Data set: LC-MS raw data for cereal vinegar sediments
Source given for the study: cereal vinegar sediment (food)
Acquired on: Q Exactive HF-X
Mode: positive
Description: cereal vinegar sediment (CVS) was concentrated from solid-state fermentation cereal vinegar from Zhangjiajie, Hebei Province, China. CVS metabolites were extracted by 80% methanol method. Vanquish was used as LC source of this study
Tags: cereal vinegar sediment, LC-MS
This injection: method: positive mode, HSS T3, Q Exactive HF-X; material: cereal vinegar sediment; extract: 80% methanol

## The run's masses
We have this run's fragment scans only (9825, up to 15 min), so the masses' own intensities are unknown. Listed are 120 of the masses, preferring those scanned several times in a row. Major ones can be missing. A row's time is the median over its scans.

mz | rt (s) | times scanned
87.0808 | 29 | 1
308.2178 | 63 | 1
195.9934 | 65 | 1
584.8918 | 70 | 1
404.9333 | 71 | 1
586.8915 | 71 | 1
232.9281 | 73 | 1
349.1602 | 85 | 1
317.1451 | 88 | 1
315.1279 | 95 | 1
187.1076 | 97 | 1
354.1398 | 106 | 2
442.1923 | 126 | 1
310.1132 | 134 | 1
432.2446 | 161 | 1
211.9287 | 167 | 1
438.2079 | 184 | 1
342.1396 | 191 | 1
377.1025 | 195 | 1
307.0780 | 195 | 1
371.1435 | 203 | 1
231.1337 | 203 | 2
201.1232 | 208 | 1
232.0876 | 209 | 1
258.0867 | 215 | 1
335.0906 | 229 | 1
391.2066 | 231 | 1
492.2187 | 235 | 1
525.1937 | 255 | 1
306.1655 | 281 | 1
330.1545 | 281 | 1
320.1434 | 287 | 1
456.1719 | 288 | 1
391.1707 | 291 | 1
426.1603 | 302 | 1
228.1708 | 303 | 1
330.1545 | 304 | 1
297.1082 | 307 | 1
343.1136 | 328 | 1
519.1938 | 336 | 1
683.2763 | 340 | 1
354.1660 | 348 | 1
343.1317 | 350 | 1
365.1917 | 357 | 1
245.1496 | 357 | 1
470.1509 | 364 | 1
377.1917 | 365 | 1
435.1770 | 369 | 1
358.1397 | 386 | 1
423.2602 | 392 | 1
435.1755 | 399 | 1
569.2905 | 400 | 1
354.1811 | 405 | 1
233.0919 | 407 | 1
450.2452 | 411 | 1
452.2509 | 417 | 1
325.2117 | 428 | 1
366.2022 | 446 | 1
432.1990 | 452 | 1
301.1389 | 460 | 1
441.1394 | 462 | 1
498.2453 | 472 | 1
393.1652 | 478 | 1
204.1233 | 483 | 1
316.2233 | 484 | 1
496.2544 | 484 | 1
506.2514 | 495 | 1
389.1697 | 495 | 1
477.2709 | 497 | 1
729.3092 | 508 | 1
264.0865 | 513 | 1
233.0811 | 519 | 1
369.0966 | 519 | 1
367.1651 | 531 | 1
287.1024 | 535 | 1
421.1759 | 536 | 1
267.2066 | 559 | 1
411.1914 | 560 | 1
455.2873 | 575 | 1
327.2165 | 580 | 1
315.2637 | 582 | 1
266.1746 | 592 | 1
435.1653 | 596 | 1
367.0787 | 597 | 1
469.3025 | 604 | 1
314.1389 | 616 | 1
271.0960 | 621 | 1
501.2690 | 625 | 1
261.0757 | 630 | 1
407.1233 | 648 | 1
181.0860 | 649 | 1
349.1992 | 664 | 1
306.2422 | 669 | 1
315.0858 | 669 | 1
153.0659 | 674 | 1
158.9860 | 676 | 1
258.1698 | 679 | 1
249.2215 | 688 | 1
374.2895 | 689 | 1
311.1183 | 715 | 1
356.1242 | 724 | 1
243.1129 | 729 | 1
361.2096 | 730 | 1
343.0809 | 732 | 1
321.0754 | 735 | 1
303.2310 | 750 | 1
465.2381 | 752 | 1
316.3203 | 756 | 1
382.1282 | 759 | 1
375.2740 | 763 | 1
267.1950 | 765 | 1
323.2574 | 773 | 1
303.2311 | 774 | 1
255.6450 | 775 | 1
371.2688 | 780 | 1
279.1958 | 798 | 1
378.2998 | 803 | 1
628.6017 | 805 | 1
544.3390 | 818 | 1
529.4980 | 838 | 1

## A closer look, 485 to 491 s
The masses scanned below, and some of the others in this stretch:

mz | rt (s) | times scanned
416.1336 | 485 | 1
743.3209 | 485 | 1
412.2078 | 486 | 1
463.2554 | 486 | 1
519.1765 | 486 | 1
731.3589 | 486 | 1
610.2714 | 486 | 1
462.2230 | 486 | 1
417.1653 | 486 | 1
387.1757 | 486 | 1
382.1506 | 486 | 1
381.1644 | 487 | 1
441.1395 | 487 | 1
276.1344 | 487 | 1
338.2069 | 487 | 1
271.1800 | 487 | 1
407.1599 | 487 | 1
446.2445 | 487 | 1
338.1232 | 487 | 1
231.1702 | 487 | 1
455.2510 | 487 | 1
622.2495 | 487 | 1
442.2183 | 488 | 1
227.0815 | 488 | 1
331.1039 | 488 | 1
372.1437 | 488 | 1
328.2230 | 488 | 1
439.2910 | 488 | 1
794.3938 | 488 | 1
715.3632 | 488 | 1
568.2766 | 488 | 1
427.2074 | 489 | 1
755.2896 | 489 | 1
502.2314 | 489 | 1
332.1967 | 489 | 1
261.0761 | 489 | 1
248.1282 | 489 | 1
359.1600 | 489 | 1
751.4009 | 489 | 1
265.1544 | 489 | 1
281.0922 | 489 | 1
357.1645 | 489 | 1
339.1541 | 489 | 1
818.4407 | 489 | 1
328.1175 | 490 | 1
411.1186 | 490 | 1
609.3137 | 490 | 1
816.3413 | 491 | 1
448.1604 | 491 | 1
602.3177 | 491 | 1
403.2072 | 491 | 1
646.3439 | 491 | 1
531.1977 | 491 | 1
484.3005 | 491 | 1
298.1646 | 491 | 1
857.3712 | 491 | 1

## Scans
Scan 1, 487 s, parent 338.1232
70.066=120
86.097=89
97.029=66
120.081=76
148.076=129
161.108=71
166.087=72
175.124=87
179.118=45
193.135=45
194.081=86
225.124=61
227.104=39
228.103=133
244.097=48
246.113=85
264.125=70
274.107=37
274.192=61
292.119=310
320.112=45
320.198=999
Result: Likely formula C16H19NO7 ([M+H]+, ion C16H20NO7+).

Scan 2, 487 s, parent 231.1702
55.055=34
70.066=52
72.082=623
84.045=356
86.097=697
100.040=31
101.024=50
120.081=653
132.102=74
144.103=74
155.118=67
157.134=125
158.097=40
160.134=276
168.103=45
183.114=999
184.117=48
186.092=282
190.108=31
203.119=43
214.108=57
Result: Likely formula C11H22N2O3 ([M+H]+, ion C11H23N2O3+).
Possible structures for C11H22N2O3 [M+H]+ (probability):
- Valylleucine, CC(C)CC(NC(=O)C(N)C(C)C)C(=O)O 6%
- Leucylvaline, CC(C)CC(N)C(=O)NC(C(=O)O)C(C)C 5%
- none of these 89%
Peak formulas, by exact mass:
- m/z 70.066 C4H8N+ (C7H15NO3 lost)
- m/z 72.082 C4H10N+ (C7H13NO3 lost)
- m/z 84.045 C4H6NO+ (C7H17NO2 lost)
- m/z 86.097 C5H12N+ (C6H11NO3 lost)
- m/z 101.024 C4H5O3+ (C7H18N2 lost)
- m/z 120.081 C8H10N+
- m/z 132.102 C6H14NO2+ (C5H9NO lost)
- m/z 144.103 C7H14NO2+ (C4H9NO lost)
- m/z 155.118 C8H15N2O+ (C3H8O2 lost)
- m/z 157.134 C8H17N2O+ (C3H6O2 lost)
- m/z 160.134 C8H18NO2+ (C3H5NO lost)
- m/z 168.103 C9H14NO2+
- m/z 183.114 C9H15N2O2+

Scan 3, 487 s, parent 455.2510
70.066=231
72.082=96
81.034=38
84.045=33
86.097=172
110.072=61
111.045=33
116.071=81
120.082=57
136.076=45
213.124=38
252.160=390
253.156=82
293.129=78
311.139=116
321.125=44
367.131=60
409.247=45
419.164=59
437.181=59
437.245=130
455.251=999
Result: Tentative composition C21H35N4O7+.
Peak formulas, by exact mass:
- m/z 70.066 C4H8N+
- m/z 72.082 C4H10N+
- m/z 81.034 C5H5O+
- m/z 84.045 C4H6NO+
- m/z 86.097 C5H12N+
- m/z 110.072 C5H8N3+
- m/z 111.045 C6H7O2+
- m/z 116.071 C5H10NO2+
- m/z 120.082 C8H10N+
- m/z 136.076 C8H10NO+
- m/z 213.124 C10H17N2O3+
- m/z 252.160 C14H22NO3+
- m/z 253.156 C13H21N2O3+
- m/z 293.129 C18H17N2O2+
- m/z 409.247 C20H33N4O5+ (CH2O2 lost)
- m/z 455.251 C21H35N4O7+ (precursor)

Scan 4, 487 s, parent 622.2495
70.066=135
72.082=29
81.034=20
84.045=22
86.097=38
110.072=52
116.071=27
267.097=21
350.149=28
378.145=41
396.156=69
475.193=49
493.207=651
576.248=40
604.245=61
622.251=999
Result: Likely formula C29H37N5O9 ([M+Na]+, ion C29H37N5NaO9+). This ion alone may not settle the call.
Peak formulas, by exact mass:
- m/z 70.066 C4H8N+
- m/z 72.082 C4H10N+
- m/z 86.097 C5H12N+
- m/z 110.072 C5H8N3+
- m/z 116.071 C5H10NO2+
- m/z 350.149 C18H21N3NaO3+
- m/z 378.145 C19H21N3NaO4+
- m/z 493.207 C24H30N4NaO6+ (C5H7NO3 lost)
- m/z 622.251 C29H37N5NaO9+ (precursor)

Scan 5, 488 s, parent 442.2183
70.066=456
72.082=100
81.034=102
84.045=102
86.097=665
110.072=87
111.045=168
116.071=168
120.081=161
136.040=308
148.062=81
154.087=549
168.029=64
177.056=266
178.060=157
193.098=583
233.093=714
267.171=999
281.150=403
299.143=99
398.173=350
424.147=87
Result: Tentative composition C20H32N3O8+.
Peak formulas, by exact mass:
- m/z 70.066 C4H8N+
- m/z 72.082 C4H10N+
- m/z 81.034 C5H5O+
- m/z 84.045 C4H6NO+
- m/z 86.097 C5H12N+
- m/z 110.072 C5H8N3+
- m/z 111.045 C6H7O2+
- m/z 116.071 C5H10NO2+
- m/z 120.081 C8H10N+
- m/z 136.040 C7H6NO2+
- m/z 148.062 C5H10NO4+
- m/z 154.087 C8H12NO2+
- m/z 168.029 C7H6NO4+
- m/z 177.056 C10H9O3+
- m/z 193.098 C10H13N2O2+
- m/z 233.093 C12H13N2O3+
- m/z 267.171 C14H23N2O3+ (C6H9NO5 lost)
- m/z 281.150 C14H21N2O4+ (C6H11NO4 lost)

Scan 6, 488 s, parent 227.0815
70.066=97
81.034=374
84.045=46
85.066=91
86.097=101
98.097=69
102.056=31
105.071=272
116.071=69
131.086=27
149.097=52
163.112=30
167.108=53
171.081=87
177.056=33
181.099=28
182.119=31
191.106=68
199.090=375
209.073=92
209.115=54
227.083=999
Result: Tentative composition C13H11N2O2+. This scan alone may not settle the call.

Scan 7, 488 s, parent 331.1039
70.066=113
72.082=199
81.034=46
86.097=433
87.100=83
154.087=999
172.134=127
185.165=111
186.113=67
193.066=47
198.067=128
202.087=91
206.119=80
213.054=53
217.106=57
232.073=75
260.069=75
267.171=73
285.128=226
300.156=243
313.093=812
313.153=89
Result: Tentative composition C15H15N4O5+.

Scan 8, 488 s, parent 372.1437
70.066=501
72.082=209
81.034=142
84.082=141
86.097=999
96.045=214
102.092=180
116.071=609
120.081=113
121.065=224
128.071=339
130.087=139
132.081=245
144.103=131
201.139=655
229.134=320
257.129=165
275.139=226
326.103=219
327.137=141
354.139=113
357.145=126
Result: Losses from the precursor: C2H6O to 326.103. Low-mass fragments fit 144.103 C7H14NO2+, 132.081 C9H10N+, 130.087 C6H12NO2+, 128.071 C6H10NO2+, 121.065 C8H9O+, 120.081 C8H10N+, 116.071 C5H10NO2+, 102.092 C5H12NO+, 96.045 C5H6NO+, 86.097 C5H12N+, 84.082 C5H10N+, 81.034 C5H5O+, 72.082 C4H10N+, 70.066 C4H8N+. Commonly read as 86.097 (leucine or isoleucine immonium), 70.066 (proline immonium), though other structures fit.

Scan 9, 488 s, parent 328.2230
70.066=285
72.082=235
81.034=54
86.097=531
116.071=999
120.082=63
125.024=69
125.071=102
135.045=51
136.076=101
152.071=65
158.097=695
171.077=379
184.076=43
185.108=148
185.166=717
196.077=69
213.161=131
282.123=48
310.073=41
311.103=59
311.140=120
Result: [M+H]+ of C16H29N3O4; a weak lead is Val-Ile-Pro, CCC(C)C(NC(=O)C(N)C(C)C)C(=O)N1CCCC1C(=O)O or something close to it. Likely class: Carboxylic acids and derivatives.
Peak formulas, by exact mass:
- m/z 70.066 C4H8N+
- m/z 72.082 C4H10N+
- m/z 81.034 C5H5O+
- m/z 86.097 C5H12N+
- m/z 116.071 C5H10NO2+
- m/z 120.082 C8H10N+
- m/z 125.024 C6H5O3+
- m/z 125.071 C6H9N2O+
- m/z 135.045 C8H7O2+
- m/z 136.076 C8H10NO+ (C8H20N2O3 lost)
- m/z 152.071 C8H10NO2+ (C8H20N2O2 lost)
- m/z 158.097 C11H12N+
- m/z 171.077 C7H11N2O3+ (C9H19NO lost)
- m/z 185.166 C10H21N2O+ (C6H9NO3 lost)
- m/z 213.161 C11H21N2O2+ (C5H9NO2 lost)

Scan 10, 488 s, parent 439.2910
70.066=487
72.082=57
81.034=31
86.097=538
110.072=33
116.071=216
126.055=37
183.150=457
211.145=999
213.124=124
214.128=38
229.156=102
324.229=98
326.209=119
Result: Likely formula C22H38N4O5 ([M+H]+, ion C22H39N4O5+).
Possible structures for C22H38N4O5 [M+H]+ (probability):
- CC(C)CC(N)C(=O)N1CCCC1C(=O)NC(CC(C)C)C(=O)N1CCCC1C(=O)O (in silico) 7%
- CCC(C)C(N)C(=O)N1CCCC1C(=O)NC(CC(C)C)C(=O)N1CCCC1C(=O)O (in silico) 4%
- CCC(C)C(NC(=O)C1CCCN1C(=O)C(N)CC(C)C)C(=O)N1CCCC1C(=O)O (in silico) 3%
- none of these 86%
Peak formulas, by exact mass:
- m/z 70.066 C4H8N+
- m/z 72.082 C4H10N+
- m/z 86.097 C5H12N+
- m/z 116.071 C5H10NO2+
- m/z 183.150 C10H19N2O+
- m/z 211.145 C11H19N2O2+
- m/z 213.124 C10H17N2O3+
- m/z 229.156 C11H21N2O3+
- m/z 324.229 C17H30N3O3+ (C5H9NO2 lost)
- m/z 326.209 C16H28N3O4+ (C6H11NO lost)

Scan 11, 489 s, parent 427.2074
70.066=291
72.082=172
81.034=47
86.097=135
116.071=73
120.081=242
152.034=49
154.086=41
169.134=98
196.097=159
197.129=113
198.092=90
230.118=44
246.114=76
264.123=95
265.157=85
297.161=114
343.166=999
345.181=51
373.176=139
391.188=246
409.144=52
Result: Likely formula C20H30N2O8 ([M+H]+, ion C20H31N2O8+).
Possible structures for C20H30N2O8 [M+H]+ (probability):
- CC(C)C(NC(=O)C(Cc1ccccc1)NCC(=O)C(O)C(O)C(O)CO)C(=O)O (in silico) 13%
- none of these 87%
Peak formulas, by exact mass:
- m/z 70.066 C4H8N+
- m/z 72.082 C4H10N+
- m/z 81.034 C5H5O+
- m/z 86.097 C5H12N+
- m/z 116.071 C5H10NO2+
- m/z 120.081 C8H10N+
- m/z 152.034 C7H6NO3+
- m/z 154.086 C8H12NO2+
- m/z 169.134 C9H17N2O+
- m/z 196.097 C10H14NO3+
- m/z 197.129 C10H17N2O2+
- m/z 198.092 C13H12NO+
- m/z 230.118 C14H16NO2+ (C6H15NO6 lost)
- m/z 246.114 C14H16NO3+ (C6H15NO5 lost)
- m/z 265.157 C14H21N2O3+ (C6H10O5 lost)
- m/z 297.161 C18H21N2O2+
- m/z 343.166 C19H23N2O4+
- m/z 373.176 C20H25N2O5+ (3 H2O lost)
- m/z 391.188 C20H27N2O6+ (2 H2O lost)

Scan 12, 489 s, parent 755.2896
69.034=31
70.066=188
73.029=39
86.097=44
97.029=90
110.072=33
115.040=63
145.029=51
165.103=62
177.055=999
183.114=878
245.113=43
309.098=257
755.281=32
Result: Low-mass fragments fit 115.040 C5H7O3+, 97.029 C5H5O2+, 70.066 C4H8N+. Commonly read as 70.066 (proline immonium), though other structures fit.

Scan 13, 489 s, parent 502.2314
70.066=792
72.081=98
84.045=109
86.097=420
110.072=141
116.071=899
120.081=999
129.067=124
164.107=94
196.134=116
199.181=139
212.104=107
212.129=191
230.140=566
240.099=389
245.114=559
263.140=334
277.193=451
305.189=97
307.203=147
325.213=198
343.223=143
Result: Likely formula C24H31N5O7 ([M+H]+, ion C24H32N5O7+).
Peak formulas, by exact mass:
- m/z 70.066 C4H8N+
- m/z 72.081 C4H10N+
- m/z 84.045 C4H6NO+
- m/z 86.097 C5H12N+
- m/z 110.072 C5H8N3+
- m/z 116.071 C5H10NO2+
- m/z 120.081 C8H10N+
- m/z 129.067 C5H9N2O2+
- m/z 164.107 C10H14NO+
- m/z 196.134 C11H18NO2+
- m/z 199.181 C11H23N2O+
- m/z 212.104 C9H14N3O3+
- m/z 212.129 C11H18NO3+
- m/z 230.140 C11H20NO4+
- m/z 240.099 C10H14N3O4+
- m/z 245.114 C10H17N2O5+
- m/z 263.140 C14H19N2O3+
- m/z 277.193 C16H25N2O2+
- m/z 307.203 C17H27N2O3+ (C7H5N3O4 lost)

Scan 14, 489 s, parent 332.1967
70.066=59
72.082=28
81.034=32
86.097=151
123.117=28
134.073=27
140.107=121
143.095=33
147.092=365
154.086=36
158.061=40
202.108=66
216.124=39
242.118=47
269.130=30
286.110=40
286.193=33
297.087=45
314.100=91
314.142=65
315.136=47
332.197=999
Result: Tentative composition C18H26N3O3+. This ion alone may not settle the call.
Peak formulas, by exact mass:
- m/z 70.066 C4H8N+
- m/z 72.082 C4H10N+
- m/z 81.034 C5H5O+
- m/z 86.097 C5H12N+
- m/z 123.117 C9H15+
- m/z 140.107 C8H14NO+ (C10H12N2O2 lost)
- m/z 147.092 C9H11N2+ (C9H15NO3 lost)
- m/z 154.086 C8H12NO2+ (C10H14N2O lost)
- m/z 158.061 C10H8NO+ (C8H18N2O2 lost)
- m/z 242.118 C15H16NO2+ (C3H10N2O lost)
- m/z 269.130 C16H17N2O2+
- m/z 286.193 C17H24N3O+ (CH2O2 lost)
- m/z 332.197 C18H26N3O3+ (precursor)

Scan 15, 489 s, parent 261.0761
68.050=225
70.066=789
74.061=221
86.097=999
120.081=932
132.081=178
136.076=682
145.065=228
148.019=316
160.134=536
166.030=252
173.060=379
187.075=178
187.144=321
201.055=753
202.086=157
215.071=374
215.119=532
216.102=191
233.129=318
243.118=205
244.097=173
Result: Losses from the precursor: CH2O2 to 215.071, C2H4O2 to 201.055. Low-mass fragments fit 86.097 C5H12N+, 74.061 C3H8NO+, 70.066 C4H8N+, 68.050 C4H6N+. Commonly read as 86.097 (leucine or isoleucine immonium), 70.066 (proline immonium), though other structures fit.

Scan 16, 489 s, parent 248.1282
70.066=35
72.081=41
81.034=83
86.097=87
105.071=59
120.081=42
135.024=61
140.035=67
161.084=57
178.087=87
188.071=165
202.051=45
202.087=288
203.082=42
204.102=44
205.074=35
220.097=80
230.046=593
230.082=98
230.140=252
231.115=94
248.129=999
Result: Tentative composition C14H18NO3+.

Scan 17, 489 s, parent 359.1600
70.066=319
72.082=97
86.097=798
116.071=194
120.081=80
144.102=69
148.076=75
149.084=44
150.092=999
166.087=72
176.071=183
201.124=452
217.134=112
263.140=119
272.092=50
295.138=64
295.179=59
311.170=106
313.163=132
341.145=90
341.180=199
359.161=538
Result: Tentative composition C19H23N2O5+. This ion alone may not settle the call.
Peak formulas, by exact mass:
- m/z 70.066 C4H8N+
- m/z 72.082 C4H10N+
- m/z 86.097 C5H12N+
- m/z 116.071 C5H10NO2+
- m/z 120.081 C8H10N+
- m/z 144.102 C7H14NO2+
- m/z 148.076 C9H10NO+
- m/z 150.092 C9H12NO+
- m/z 166.087 C9H12NO2+ (C10H11NO3 lost)
- m/z 176.071 C10H10NO2+ (C9H13NO3 lost)
- m/z 201.124 C9H17N2O3+ (C10H6O2 lost)
- m/z 217.134 C13H17N2O+ (C6H6O4 lost)
- m/z 263.140 C14H19N2O3+ (C5H4O2 lost)
- m/z 272.092 C15H14NO4+ (C4H9NO lost)
- m/z 359.161 C19H23N2O5+ (precursor)

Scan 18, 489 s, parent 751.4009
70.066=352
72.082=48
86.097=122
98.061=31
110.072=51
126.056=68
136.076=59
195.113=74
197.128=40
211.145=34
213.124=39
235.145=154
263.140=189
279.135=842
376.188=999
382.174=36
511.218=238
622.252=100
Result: Likely formula C39H54N6O9 ([M+H]+, ion C39H55N6O9+). Likely class: Polypeptides.
Possible structures for C39H54N6O9 [M+H]+ (probability):
- CCC(C)C(NC(=O)C(NC(=O)C(N)Cc1ccc(O)cc1)C(C)C)C(=O)N1CCCC1C(=O)N1CCCC1C(=O)NC(Cc1ccc(O)cc1)C(=O)O (in silico) 7%
- CC(C)CC(NC(=O)C(NC(=O)C(N)Cc1ccc(O)cc1)C(C)C)C(=O)N1CCCC1C(=O)N1CCCC1C(=O)NC(Cc1ccc(O)cc1)C(=O)O (in silico) 6%
- none of these 87%
Peak formulas, by exact mass:
- m/z 70.066 C4H8N+
- m/z 72.082 C4H10N+
- m/z 86.097 C5H12N+
- m/z 110.072 C5H8N3+
- m/z 126.056 C6H8NO2+
- m/z 136.076 C8H10NO+
- m/z 195.113 C10H15N2O2+
- m/z 235.145 C13H19N2O2+
- m/z 263.140 C14H19N2O3+
- m/z 279.135 C14H19N2O4+
- m/z 376.188 C19H26N3O5+
- m/z 511.218 C21H31N6O9+
- m/z 622.252 C31H36N5O9+ (C8H19N lost)

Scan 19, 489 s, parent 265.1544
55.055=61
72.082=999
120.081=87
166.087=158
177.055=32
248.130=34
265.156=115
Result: [M+H]+, C14H20N2O3, CC(C)C(N)C(=O)NC(Cc1ccccc1)C(=O)O, Valylphenylalanine [level 2].
Peak formulas, by exact mass:
- m/z 55.055 C4H7+
- m/z 72.082 C4H10N+ valine immonium
- m/z 120.081 C8H10N+ phenylalanine immonium
- m/z 166.087 C9H12NO2+ (piece *NC(Cc1ccccc1)C(=O)O)
- m/z 265.156 C14H21N2O3+ (precursor)

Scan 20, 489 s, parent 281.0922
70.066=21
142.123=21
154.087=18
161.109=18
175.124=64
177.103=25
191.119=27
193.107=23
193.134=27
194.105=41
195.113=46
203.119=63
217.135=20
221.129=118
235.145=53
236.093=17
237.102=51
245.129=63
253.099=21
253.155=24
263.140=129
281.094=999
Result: Losses from the precursor: CO to 253.099, CO2 to 237.102. Low-mass fragments fit 161.109 C10H13N2+, 154.087 C8H12NO2+, 142.123 C8H16NO+, 70.066 C4H8N+. Commonly read as 70.066 (proline immonium), though other structures fit.

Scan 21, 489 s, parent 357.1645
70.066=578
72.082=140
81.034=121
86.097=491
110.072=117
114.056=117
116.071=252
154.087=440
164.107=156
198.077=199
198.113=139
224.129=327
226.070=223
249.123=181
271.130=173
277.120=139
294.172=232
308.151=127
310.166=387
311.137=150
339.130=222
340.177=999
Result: Tentative composition C16H25N2O7+. This ion alone may not settle the call.
Peak formulas, by exact mass:
- m/z 70.066 C4H8N+
- m/z 72.082 C4H10N+
- m/z 81.034 C5H5O+
- m/z 86.097 C5H12N+
- m/z 114.056 C5H8NO2+
- m/z 116.071 C5H10NO2+
- m/z 154.087 C8H12NO2+
- m/z 198.077 C9H12NO4+ (C7H13NO3 lost)
- m/z 198.113 C10H16NO3+ (C6H9NO4 lost)
- m/z 224.129 C12H18NO3+ (C4H7NO4 lost)
- m/z 271.130 C12H19N2O5+ (C4H6O2 lost)
- m/z 277.120 C14H17N2O4+
- m/z 311.137 C15H21NO6+•

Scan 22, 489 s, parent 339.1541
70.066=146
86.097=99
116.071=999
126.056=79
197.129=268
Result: Likely formula C16H22N2O6 ([M+H]+, ion C16H23N2O6+). Likely class: Carboxylic acids and derivatives.
Peak formulas, by exact mass:
- m/z 70.066 C4H8N+
- m/z 86.097 C5H12N+
- m/z 116.071 C5H10NO2+
- m/z 126.056 C6H8NO2+
- m/z 197.129 C10H17N2O2+ (C6H6O4 lost)

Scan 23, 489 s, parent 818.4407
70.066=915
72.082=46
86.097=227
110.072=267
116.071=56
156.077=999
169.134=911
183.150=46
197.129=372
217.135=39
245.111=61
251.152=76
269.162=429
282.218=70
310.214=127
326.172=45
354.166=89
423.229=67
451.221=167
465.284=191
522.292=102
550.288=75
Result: Low-mass fragments fit 169.134 C9H17N2O+, 156.077 C6H10N3O2+, 116.071 C5H10NO2+, 110.072 C5H8N3+, 86.097 C5H12N+, 70.066 C4H8N+. Commonly read as 110.072 (histidine immonium), 86.097 (leucine or isoleucine immonium), 70.066 (proline immonium), though other structures fit.

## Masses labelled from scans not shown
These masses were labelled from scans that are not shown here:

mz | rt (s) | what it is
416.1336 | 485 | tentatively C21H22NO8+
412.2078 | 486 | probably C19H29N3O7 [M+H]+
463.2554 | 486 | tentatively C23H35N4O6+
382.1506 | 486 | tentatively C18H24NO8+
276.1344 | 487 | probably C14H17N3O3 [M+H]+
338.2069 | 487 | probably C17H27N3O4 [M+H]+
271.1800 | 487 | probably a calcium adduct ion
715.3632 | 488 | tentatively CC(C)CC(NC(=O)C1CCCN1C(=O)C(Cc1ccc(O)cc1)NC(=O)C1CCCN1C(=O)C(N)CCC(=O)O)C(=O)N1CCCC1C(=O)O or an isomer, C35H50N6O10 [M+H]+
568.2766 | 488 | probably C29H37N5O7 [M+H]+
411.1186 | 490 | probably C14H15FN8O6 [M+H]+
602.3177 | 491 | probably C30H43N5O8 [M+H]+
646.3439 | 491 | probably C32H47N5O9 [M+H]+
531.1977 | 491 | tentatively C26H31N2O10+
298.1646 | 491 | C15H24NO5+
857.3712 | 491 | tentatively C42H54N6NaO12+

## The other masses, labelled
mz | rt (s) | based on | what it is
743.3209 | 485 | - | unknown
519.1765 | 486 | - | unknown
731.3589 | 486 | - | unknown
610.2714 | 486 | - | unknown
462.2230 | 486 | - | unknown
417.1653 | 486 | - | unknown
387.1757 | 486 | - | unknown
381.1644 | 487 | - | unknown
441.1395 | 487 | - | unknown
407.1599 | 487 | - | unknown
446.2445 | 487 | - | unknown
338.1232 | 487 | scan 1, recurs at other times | probably C16H19NO7 [M+H]+ (perhaps background, or a peak's tail)
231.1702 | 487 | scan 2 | probably C11H22N2O3 [M+H]+
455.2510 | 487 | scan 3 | tentatively C21H35N4O7+
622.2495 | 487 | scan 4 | probably C29H37N5O9 [M+Na]+
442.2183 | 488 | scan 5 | tentatively C20H32N3O8+
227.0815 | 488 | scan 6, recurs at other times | tentatively C13H11N2O2+ (perhaps background, or a peak's tail)
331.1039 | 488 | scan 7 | tentatively C15H15N4O5+
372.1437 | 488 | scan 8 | unknown
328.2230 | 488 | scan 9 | tentatively Val-Ile-Pro or an isomer, C16H29N3O4 [M+H]+
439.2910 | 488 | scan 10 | probably C22H38N4O5 [M+H]+
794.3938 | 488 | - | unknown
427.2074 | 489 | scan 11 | probably C20H30N2O8 [M+H]+
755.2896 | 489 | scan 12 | unknown
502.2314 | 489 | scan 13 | probably C24H31N5O7 [M+H]+
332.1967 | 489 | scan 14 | tentatively C18H26N3O3+
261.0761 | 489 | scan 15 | unknown
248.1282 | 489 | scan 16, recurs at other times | tentatively C14H18NO3+ (perhaps background, or a peak's tail)
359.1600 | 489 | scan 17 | tentatively C19H23N2O5+
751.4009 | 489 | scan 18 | probably C39H54N6O9 [M+H]+
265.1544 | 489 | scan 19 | putatively Valylphenylalanine, C14H20N2O3 [M+H]+
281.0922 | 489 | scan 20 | unknown
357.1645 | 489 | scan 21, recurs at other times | tentatively C16H25N2O7+ (perhaps background, or a peak's tail)
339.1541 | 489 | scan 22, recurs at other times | probably C16H22N2O6 [M+H]+ (perhaps background, or a peak's tail)
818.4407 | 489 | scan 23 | unknown
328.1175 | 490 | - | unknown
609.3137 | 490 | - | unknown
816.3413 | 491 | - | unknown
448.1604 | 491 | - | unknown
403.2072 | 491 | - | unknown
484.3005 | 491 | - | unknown